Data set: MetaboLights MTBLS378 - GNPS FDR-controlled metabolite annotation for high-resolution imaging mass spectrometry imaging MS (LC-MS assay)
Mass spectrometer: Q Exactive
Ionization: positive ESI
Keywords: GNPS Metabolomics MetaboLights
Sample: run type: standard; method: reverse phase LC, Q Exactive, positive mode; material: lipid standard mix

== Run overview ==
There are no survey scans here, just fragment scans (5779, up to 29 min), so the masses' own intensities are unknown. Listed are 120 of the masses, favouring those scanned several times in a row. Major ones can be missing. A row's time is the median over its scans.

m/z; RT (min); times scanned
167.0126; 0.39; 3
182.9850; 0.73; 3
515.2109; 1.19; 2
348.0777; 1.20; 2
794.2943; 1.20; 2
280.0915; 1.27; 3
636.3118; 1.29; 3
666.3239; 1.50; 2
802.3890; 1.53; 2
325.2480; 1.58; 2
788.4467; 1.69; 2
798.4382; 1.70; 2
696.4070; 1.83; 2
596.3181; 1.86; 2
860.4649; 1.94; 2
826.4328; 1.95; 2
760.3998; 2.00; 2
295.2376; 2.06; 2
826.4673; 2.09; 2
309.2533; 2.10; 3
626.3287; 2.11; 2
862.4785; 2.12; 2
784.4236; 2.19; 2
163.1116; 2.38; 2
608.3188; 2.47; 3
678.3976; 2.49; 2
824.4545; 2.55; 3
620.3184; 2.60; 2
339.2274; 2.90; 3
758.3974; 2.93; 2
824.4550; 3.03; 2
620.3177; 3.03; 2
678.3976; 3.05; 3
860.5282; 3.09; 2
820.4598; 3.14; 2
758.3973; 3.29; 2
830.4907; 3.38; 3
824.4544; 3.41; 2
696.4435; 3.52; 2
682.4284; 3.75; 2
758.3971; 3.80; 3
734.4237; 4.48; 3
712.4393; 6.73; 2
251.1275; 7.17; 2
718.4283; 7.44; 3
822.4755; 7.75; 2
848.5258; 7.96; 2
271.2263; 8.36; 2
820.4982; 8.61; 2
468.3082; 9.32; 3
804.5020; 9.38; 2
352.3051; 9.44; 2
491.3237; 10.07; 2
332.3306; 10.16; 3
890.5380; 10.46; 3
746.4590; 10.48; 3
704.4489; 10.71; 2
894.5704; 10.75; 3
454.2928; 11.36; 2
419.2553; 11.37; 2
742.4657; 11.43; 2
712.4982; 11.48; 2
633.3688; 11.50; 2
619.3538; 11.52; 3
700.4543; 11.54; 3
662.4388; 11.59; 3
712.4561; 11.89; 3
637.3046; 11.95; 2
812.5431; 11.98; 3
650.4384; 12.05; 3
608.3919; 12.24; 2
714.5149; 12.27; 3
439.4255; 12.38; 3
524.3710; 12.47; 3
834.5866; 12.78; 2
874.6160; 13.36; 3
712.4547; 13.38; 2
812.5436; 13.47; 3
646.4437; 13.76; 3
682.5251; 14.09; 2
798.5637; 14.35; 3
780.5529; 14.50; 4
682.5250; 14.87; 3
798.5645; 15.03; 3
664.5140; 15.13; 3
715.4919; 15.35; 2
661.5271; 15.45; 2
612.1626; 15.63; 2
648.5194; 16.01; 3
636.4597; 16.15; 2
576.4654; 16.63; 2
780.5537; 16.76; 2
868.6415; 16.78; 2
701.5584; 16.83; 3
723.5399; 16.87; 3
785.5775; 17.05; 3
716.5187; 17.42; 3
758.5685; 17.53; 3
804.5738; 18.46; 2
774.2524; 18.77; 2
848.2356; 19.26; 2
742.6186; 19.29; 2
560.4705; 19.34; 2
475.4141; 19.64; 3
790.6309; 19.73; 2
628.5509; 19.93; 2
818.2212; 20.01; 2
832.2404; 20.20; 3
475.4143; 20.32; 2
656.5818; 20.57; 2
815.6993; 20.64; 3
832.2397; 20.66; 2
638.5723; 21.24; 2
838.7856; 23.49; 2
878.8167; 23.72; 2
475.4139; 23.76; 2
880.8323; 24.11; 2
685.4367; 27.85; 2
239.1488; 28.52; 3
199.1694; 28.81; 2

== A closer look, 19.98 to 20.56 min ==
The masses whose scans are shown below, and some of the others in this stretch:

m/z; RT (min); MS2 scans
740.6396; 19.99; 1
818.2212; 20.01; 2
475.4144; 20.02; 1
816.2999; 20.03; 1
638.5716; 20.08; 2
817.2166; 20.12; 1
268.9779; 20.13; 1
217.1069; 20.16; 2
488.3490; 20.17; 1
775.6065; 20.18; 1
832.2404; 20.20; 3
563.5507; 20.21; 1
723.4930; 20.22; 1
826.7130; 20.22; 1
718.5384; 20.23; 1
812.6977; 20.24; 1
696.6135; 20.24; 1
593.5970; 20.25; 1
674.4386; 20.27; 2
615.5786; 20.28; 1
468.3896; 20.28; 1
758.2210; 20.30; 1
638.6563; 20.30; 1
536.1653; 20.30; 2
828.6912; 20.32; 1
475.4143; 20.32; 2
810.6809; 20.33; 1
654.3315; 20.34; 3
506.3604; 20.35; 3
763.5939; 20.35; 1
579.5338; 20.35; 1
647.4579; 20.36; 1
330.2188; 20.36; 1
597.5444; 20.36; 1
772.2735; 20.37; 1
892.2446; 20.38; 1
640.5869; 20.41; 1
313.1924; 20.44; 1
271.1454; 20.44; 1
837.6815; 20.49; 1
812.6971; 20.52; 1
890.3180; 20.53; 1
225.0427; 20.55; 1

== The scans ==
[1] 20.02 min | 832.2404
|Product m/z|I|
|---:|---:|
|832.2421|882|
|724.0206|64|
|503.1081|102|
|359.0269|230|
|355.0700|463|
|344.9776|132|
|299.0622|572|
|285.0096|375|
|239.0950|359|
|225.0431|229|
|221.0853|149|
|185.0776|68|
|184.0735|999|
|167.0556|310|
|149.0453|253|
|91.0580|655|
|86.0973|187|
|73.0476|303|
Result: Reads as siloxane background ion.

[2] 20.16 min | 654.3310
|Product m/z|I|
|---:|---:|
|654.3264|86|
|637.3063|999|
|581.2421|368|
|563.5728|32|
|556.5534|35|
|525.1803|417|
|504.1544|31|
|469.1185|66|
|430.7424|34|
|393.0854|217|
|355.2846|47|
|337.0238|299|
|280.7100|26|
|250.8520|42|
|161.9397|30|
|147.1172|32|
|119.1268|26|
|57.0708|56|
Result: Precursor loses NH3 to 637.3063. Fragment formulas: 637.3063 C33H51O8P2+, 525.1803 C25H35O8P2+, 469.1185 C21H27O8P2+, 337.0238 C11H15O8P2+. Tentatively CC(C)(C)c1ccc(OP2(=O)OCC3(CO2)COP(=O)(Oc2ccc(C(C)(C)C)cc2C(C)(C)C)OC3)c(C(C)(C)C)c1 (C33H50O8P2, [M+NH4]+). Likely class: Organic phosphoric acids and derivatives.
Candidates for C33H50O8P2 [M+NH4]+, with the chance of each:
- 0.64 CC(C)(C)c1ccc(OP2(=O)OCC3(CO2)COP(=O)(Oc2ccc(C(C)(C)C)cc2C(C)(C)C)OC3)c(C(C)(C)C)c1
- 0.36 something else

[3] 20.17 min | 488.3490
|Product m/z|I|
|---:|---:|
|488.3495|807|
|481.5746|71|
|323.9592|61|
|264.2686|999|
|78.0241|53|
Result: Tentatively the lipid CerP 26:1;O2 (C26H52NO6P, [M+H-H2O]+).

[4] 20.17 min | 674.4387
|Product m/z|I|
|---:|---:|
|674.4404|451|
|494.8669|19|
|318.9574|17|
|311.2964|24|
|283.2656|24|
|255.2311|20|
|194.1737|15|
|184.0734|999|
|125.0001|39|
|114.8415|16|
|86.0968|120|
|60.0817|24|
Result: Best ion formula, uncertain: C35H65NO9P+. Likely class: Glycerophospholipids.

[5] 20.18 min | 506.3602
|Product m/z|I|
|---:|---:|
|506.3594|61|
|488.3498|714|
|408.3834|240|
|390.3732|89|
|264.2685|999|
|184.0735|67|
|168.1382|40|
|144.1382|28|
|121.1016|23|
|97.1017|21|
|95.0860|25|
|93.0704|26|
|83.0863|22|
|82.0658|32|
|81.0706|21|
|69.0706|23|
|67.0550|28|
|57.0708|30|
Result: Ion formula C26H53NO6P+; adduct and structure open.

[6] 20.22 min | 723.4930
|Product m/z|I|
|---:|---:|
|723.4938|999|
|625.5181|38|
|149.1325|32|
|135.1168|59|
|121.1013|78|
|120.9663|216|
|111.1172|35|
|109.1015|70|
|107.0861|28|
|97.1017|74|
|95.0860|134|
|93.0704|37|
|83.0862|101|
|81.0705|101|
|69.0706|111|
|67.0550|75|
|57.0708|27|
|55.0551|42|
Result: Precursor loses H3PO4 to 625.5181. Assigned product ions: 95.0860 C7H11+, 69.0706 C5H9+. Best ion formula, uncertain: C39H73NaO8P+. Likely class: Glycerophospholipids.

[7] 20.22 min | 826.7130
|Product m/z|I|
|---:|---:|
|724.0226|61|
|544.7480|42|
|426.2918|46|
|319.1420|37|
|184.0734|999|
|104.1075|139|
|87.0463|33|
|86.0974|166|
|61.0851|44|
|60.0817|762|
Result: Low-mass fragments fit 104.1075 C5H14NO+, 86.0974 C5H12N+, 60.0817 C3H10N+.

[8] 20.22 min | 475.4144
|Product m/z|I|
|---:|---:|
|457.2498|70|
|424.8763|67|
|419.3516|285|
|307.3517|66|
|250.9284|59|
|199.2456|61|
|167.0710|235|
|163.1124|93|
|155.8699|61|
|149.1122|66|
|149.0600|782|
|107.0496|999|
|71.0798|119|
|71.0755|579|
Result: Tentatively octadecyl 3-(3-tert-butyl-4-hydroxyphenyl)propanoate, CCCCCCCCCCCCCCCCCCOC(=O)CCc1ccc(O)c(C(C)(C)C)c1 or a related isomer (C31H54O3, [M+H]+). Likely class: Fatty Acyls. A better scan would help confirm this.

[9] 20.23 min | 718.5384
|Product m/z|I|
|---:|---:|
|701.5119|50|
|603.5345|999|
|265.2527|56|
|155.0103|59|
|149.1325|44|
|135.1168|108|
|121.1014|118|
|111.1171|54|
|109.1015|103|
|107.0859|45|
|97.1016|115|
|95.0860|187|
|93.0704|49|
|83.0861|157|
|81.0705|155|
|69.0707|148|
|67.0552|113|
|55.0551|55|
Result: Assigned ions: 95.0860 C7H11+, 83.0861 C6H11+, 81.0705 C6H9+. Ion formula C39H77NO8P+; adduct and structure open. Likely class: Glycerophospholipids.

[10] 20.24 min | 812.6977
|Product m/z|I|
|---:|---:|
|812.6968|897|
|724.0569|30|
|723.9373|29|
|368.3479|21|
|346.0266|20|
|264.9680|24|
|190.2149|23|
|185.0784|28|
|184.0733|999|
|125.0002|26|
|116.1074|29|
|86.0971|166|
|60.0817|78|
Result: Low-mass fragments fit 86.0971 C5H12N+, 60.0817 C3H10N+.

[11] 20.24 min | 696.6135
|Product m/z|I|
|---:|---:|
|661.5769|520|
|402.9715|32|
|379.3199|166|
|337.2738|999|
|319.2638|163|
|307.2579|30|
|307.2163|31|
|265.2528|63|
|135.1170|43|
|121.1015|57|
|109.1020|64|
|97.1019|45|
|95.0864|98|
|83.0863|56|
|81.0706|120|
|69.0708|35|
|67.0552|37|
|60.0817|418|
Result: Best ion formula, uncertain: C42H82NO6+.

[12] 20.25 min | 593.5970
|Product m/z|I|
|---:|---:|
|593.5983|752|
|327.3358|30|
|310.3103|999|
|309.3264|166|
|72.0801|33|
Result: Ion formula C38H77N2O2+; adduct and structure open.

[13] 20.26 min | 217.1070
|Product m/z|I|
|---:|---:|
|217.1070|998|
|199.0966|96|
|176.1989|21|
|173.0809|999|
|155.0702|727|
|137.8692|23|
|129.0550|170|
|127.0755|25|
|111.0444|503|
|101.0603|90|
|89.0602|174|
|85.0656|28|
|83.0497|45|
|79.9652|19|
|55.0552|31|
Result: Peaks explained: 199.0966 C10H15O4+, 173.0809 C8H13O4+, 155.0702 C8H11O3+, 129.0550 C6H9O3+, 111.0444 C6H7O2+, 89.0602 C4H9O2+. C10H17O5+; most likely C10H16O5 as [M+H]+. No structure assigned.
Candidates, with the chance of each:
- 0.29 Lactone G (AA-DEG), O=C1CCCCC(=O)OCCOCCO1 as [M+H]+
- 0.05 bis(2-hydroxyethyl) hexanedioate, O=C(CCCCC(=O)OCCO)OCCO as [M+H-H2O]+
- 0.66 something else

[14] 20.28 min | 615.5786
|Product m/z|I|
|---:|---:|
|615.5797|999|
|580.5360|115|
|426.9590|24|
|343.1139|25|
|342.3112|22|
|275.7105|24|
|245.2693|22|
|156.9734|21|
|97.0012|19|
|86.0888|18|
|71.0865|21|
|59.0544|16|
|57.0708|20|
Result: Ion formula C38H76N2NaO2+; adduct and structure open. This ion alone may not settle the call.

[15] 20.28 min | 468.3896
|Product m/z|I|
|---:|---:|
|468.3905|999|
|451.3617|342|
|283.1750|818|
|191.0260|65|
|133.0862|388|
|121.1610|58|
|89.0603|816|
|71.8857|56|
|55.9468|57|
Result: Ion formula C24H54NO7+; adduct and structure open. Likely class: Organooxygen compounds.

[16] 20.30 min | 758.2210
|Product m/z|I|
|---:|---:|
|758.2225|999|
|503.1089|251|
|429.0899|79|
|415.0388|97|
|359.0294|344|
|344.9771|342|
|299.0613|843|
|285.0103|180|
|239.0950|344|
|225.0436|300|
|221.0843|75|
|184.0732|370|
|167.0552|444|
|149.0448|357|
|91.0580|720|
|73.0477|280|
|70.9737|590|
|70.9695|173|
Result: Reads as siloxane background ion.

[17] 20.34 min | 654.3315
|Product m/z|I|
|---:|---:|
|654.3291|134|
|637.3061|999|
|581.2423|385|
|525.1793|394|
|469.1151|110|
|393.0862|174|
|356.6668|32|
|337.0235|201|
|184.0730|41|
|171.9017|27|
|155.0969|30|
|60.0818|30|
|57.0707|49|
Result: Fragment formulas: 637.3061 C33H51O8P2+, 57.0707 C4H9+. Tentatively CC(C)(C)c1ccc(OP2(=O)OCC3(CO2)COP(=O)(Oc2ccc(C(C)(C)C)cc2C(C)(C)C)OC3)c(C(C)(C)C)c1 or a related isomer (C33H50O8P2, [M+NH4]+).

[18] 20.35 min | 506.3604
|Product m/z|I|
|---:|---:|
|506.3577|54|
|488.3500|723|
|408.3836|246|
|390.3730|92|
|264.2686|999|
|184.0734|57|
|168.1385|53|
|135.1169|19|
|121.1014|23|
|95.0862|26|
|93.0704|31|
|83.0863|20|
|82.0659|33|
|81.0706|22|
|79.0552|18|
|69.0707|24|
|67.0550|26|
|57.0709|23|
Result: Fragment formulas: 488.3500 C26H51NO5P+, 408.3836 C26H50NO2+, 264.2686 C18H34N+, 168.1385 C10H18NO+. Likely the lipid CerP 26:1;O2 (C26H52NO6P, [M+H]+).

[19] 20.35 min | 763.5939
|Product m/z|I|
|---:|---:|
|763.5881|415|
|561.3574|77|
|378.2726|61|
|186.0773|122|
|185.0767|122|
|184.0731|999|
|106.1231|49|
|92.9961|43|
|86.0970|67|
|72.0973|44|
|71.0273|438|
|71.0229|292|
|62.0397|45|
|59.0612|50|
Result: C41H84N2O8P+; most likely C41H80NO8P as [M+NH4]+. No structure assigned.

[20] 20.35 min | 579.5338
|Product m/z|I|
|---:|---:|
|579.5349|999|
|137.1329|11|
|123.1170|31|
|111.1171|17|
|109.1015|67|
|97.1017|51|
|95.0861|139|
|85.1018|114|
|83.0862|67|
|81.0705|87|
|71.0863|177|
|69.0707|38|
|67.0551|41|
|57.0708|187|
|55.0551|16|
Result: Assigned ions: 71.0863 C5H11+, 57.0708 C4H9+. Ion formula C37H71O4+; adduct and structure open. Likely class: Glycerolipids.

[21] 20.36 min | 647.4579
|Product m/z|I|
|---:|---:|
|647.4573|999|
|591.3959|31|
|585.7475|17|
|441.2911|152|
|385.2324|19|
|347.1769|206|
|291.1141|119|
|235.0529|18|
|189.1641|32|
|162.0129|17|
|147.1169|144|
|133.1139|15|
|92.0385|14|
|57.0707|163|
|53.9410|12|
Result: Low-mass fragments fit 147.1169 C11H15+, 57.0707 C4H9+.

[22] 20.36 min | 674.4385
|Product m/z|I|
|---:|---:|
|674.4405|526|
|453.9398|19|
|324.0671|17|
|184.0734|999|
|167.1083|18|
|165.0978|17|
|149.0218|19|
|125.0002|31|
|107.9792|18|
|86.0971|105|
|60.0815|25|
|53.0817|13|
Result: Best ion formula, uncertain: C35H65NO9P+. Likely class: Glycerophospholipids.

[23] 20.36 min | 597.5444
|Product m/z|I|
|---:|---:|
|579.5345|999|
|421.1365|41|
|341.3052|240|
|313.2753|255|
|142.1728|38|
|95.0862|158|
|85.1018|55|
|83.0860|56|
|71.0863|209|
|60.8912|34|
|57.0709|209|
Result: Assigned ions: 341.3052 C21H41O3+, 313.2753 C19H37O3+. Ion formula C37H73O5+; adduct and structure open. Likely class: Glycerolipids.

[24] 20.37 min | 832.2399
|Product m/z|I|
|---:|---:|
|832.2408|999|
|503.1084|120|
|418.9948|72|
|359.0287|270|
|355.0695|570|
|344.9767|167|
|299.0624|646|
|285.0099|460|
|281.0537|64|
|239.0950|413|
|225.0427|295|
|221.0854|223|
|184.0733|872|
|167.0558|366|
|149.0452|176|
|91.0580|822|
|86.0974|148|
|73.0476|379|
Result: Reads as siloxane background ion.

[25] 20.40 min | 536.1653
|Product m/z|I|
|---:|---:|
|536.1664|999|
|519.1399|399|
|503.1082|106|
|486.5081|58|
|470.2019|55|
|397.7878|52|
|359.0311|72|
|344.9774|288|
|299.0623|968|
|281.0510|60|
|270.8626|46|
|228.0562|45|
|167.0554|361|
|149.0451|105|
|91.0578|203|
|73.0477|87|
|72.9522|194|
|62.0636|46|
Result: Reads as siloxane background ion.

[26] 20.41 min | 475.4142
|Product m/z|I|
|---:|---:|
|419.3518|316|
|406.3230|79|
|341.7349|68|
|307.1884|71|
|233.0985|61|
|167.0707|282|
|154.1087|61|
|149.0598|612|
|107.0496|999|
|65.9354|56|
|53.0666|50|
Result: Peaks explained: 167.0707 C9H11O3+, 149.0598 C9H9O2+, 107.0496 C7H7O+. Tentatively octadecyl 3-(3-tert-butyl-4-hydroxyphenyl)propanoate, CCCCCCCCCCCCCCCCCCOC(=O)CCc1ccc(O)c(C(C)(C)C)c1 or a related isomer (C31H54O3, [M+H]+). Likely class: Fatty Acyls.
Candidates for C31H54O3 [M+H]+, with the chance of each:
- 0.34 octadecyl 3-(3-tert-butyl-4-hydroxyphenyl)propanoate, CCCCCCCCCCCCCCCCCCOC(=O)CCc1ccc(O)c(C(C)(C)C)c1
- 0.06 tetradecyl 3-(3,5-ditert-butyl-4-hydroxyphenyl)propanoate, CCCCCCCCCCCCCCOC(=O)CCc1cc(C(C)(C)C)c(O)c(C(C)(C)C)c1
- 0.04 octadecan-2-yl 3-(3-tert-butyl-4-hydroxyphenyl)propanoate, CCCCCCCCCCCCCCCCC(C)OC(=O)CCc1ccc(O)c(C(C)(C)C)c1
- 0.04 octadecyl 3-(2-tert-butyl-4-hydroxyphenyl)propanoate, CCCCCCCCCCCCCCCCCCOC(=O)CCc1ccc(O)cc1C(C)(C)C
- 0.52 something else

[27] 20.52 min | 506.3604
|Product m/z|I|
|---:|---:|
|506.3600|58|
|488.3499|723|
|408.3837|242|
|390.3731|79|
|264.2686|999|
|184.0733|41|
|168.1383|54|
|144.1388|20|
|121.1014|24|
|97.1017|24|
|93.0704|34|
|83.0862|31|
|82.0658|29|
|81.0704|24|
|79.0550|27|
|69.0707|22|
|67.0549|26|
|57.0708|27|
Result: Assigned product ions: 408.3837 C26H50NO2+, 168.1383 C10H18NO+. Ion formula C26H53NO6P+; adduct and structure open.

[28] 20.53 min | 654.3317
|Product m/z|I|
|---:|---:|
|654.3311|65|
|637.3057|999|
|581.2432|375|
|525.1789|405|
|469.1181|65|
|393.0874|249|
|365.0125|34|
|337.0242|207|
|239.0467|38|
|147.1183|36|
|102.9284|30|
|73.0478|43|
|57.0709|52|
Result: Fragments: 637.3057 C33H51O8P2+, 581.2432 C29H43O8P2+, 469.1181 C21H27O8P2+, 393.0874 C15H23O8P2+, 337.0242 C11H15O8P2+, 57.0709 C4H9+. Tentatively CC(C)(C)c1ccc(OP2(=O)OCC3(CO2)COP(=O)(Oc2ccc(C(C)(C)C)cc2C(C)(C)C)OC3)c(C(C)(C)C)c1 (C33H50O8P2, [M+NH4]+). Likely class: Organic phosphoric acids and derivatives.
Candidates for C33H50O8P2 [M+NH4]+, with the chance of each:
- 0.66 CC(C)(C)c1ccc(OP2(=O)OCC3(CO2)COP(=O)(Oc2ccc(C(C)(C)C)cc2C(C)(C)C)OC3)c(C(C)(C)C)c1
- 0.34 something else

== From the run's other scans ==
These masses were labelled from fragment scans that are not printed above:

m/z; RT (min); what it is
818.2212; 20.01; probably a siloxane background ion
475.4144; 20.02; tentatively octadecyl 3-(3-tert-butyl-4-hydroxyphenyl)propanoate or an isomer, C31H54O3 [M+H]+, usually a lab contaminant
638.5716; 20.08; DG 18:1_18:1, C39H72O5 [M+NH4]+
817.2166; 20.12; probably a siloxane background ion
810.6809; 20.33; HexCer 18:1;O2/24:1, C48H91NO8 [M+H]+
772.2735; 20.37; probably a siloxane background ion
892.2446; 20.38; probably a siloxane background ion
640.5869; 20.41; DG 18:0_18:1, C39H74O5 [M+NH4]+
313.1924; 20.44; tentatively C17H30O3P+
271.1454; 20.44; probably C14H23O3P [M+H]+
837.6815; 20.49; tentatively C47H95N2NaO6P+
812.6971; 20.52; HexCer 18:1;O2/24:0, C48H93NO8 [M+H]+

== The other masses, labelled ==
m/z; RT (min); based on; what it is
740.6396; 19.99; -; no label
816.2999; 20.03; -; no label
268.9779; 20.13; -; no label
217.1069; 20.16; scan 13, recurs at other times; probably C10H16O5 [M+H]+ (perhaps background, or a peak's tail)
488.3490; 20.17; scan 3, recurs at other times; tentatively CerP 26:1;O2, C26H52NO6P [M+H-H2O]+, often an added standard (perhaps background, or a peak's tail)
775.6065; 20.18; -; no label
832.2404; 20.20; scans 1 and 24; probably a siloxane background ion
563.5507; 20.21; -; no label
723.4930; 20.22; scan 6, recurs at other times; tentatively C39H73NaO8P+ (perhaps background, or a peak's tail)
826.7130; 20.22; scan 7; no label
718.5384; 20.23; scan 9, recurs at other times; C39H77NO8P+ (perhaps background, or a peak's tail)
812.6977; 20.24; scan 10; no label
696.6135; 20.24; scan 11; tentatively C42H82NO6+
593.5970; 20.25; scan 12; probably C38H77N2O2+
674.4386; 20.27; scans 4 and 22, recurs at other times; tentatively C35H65NO9P+ (perhaps background, or a peak's tail)
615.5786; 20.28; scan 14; probably C38H76N2NaO2+
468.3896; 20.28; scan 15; C24H54NO7+
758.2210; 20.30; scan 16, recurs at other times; probably a siloxane background ion (perhaps background, or a peak's tail)
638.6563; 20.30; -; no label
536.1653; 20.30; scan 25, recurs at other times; probably a siloxane background ion (perhaps background, or a peak's tail)
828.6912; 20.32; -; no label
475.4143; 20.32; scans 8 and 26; tentatively octadecyl 3-(3-tert-butyl-4-hydroxyphenyl)propanoate or an isomer, C31H54O3 [M+H]+, usually a lab contaminant
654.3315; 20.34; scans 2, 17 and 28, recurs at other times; tentatively CC(C)(C)c1ccc(OP2(=O)OCC3(CO2)COP(=O)(Oc2ccc(C(C)(C)C)cc2C(C)(C)C)OC3)c(C(C)(C)C)c1, C33H50O8P2 [M+NH4]+, usually a lab contaminant (perhaps background, or a peak's tail)
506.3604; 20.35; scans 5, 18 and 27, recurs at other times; likely CerP 26:1;O2, C26H52NO6P [M+H]+, often an added standard (perhaps background, or a peak's tail)
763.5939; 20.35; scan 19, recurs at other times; probably C41H80NO8P [M+NH4]+ (perhaps background, or a peak's tail)
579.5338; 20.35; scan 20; C37H71O4+
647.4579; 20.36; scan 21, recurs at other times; no label (perhaps background, or a peak's tail)
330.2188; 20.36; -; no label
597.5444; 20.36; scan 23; C37H73O5+
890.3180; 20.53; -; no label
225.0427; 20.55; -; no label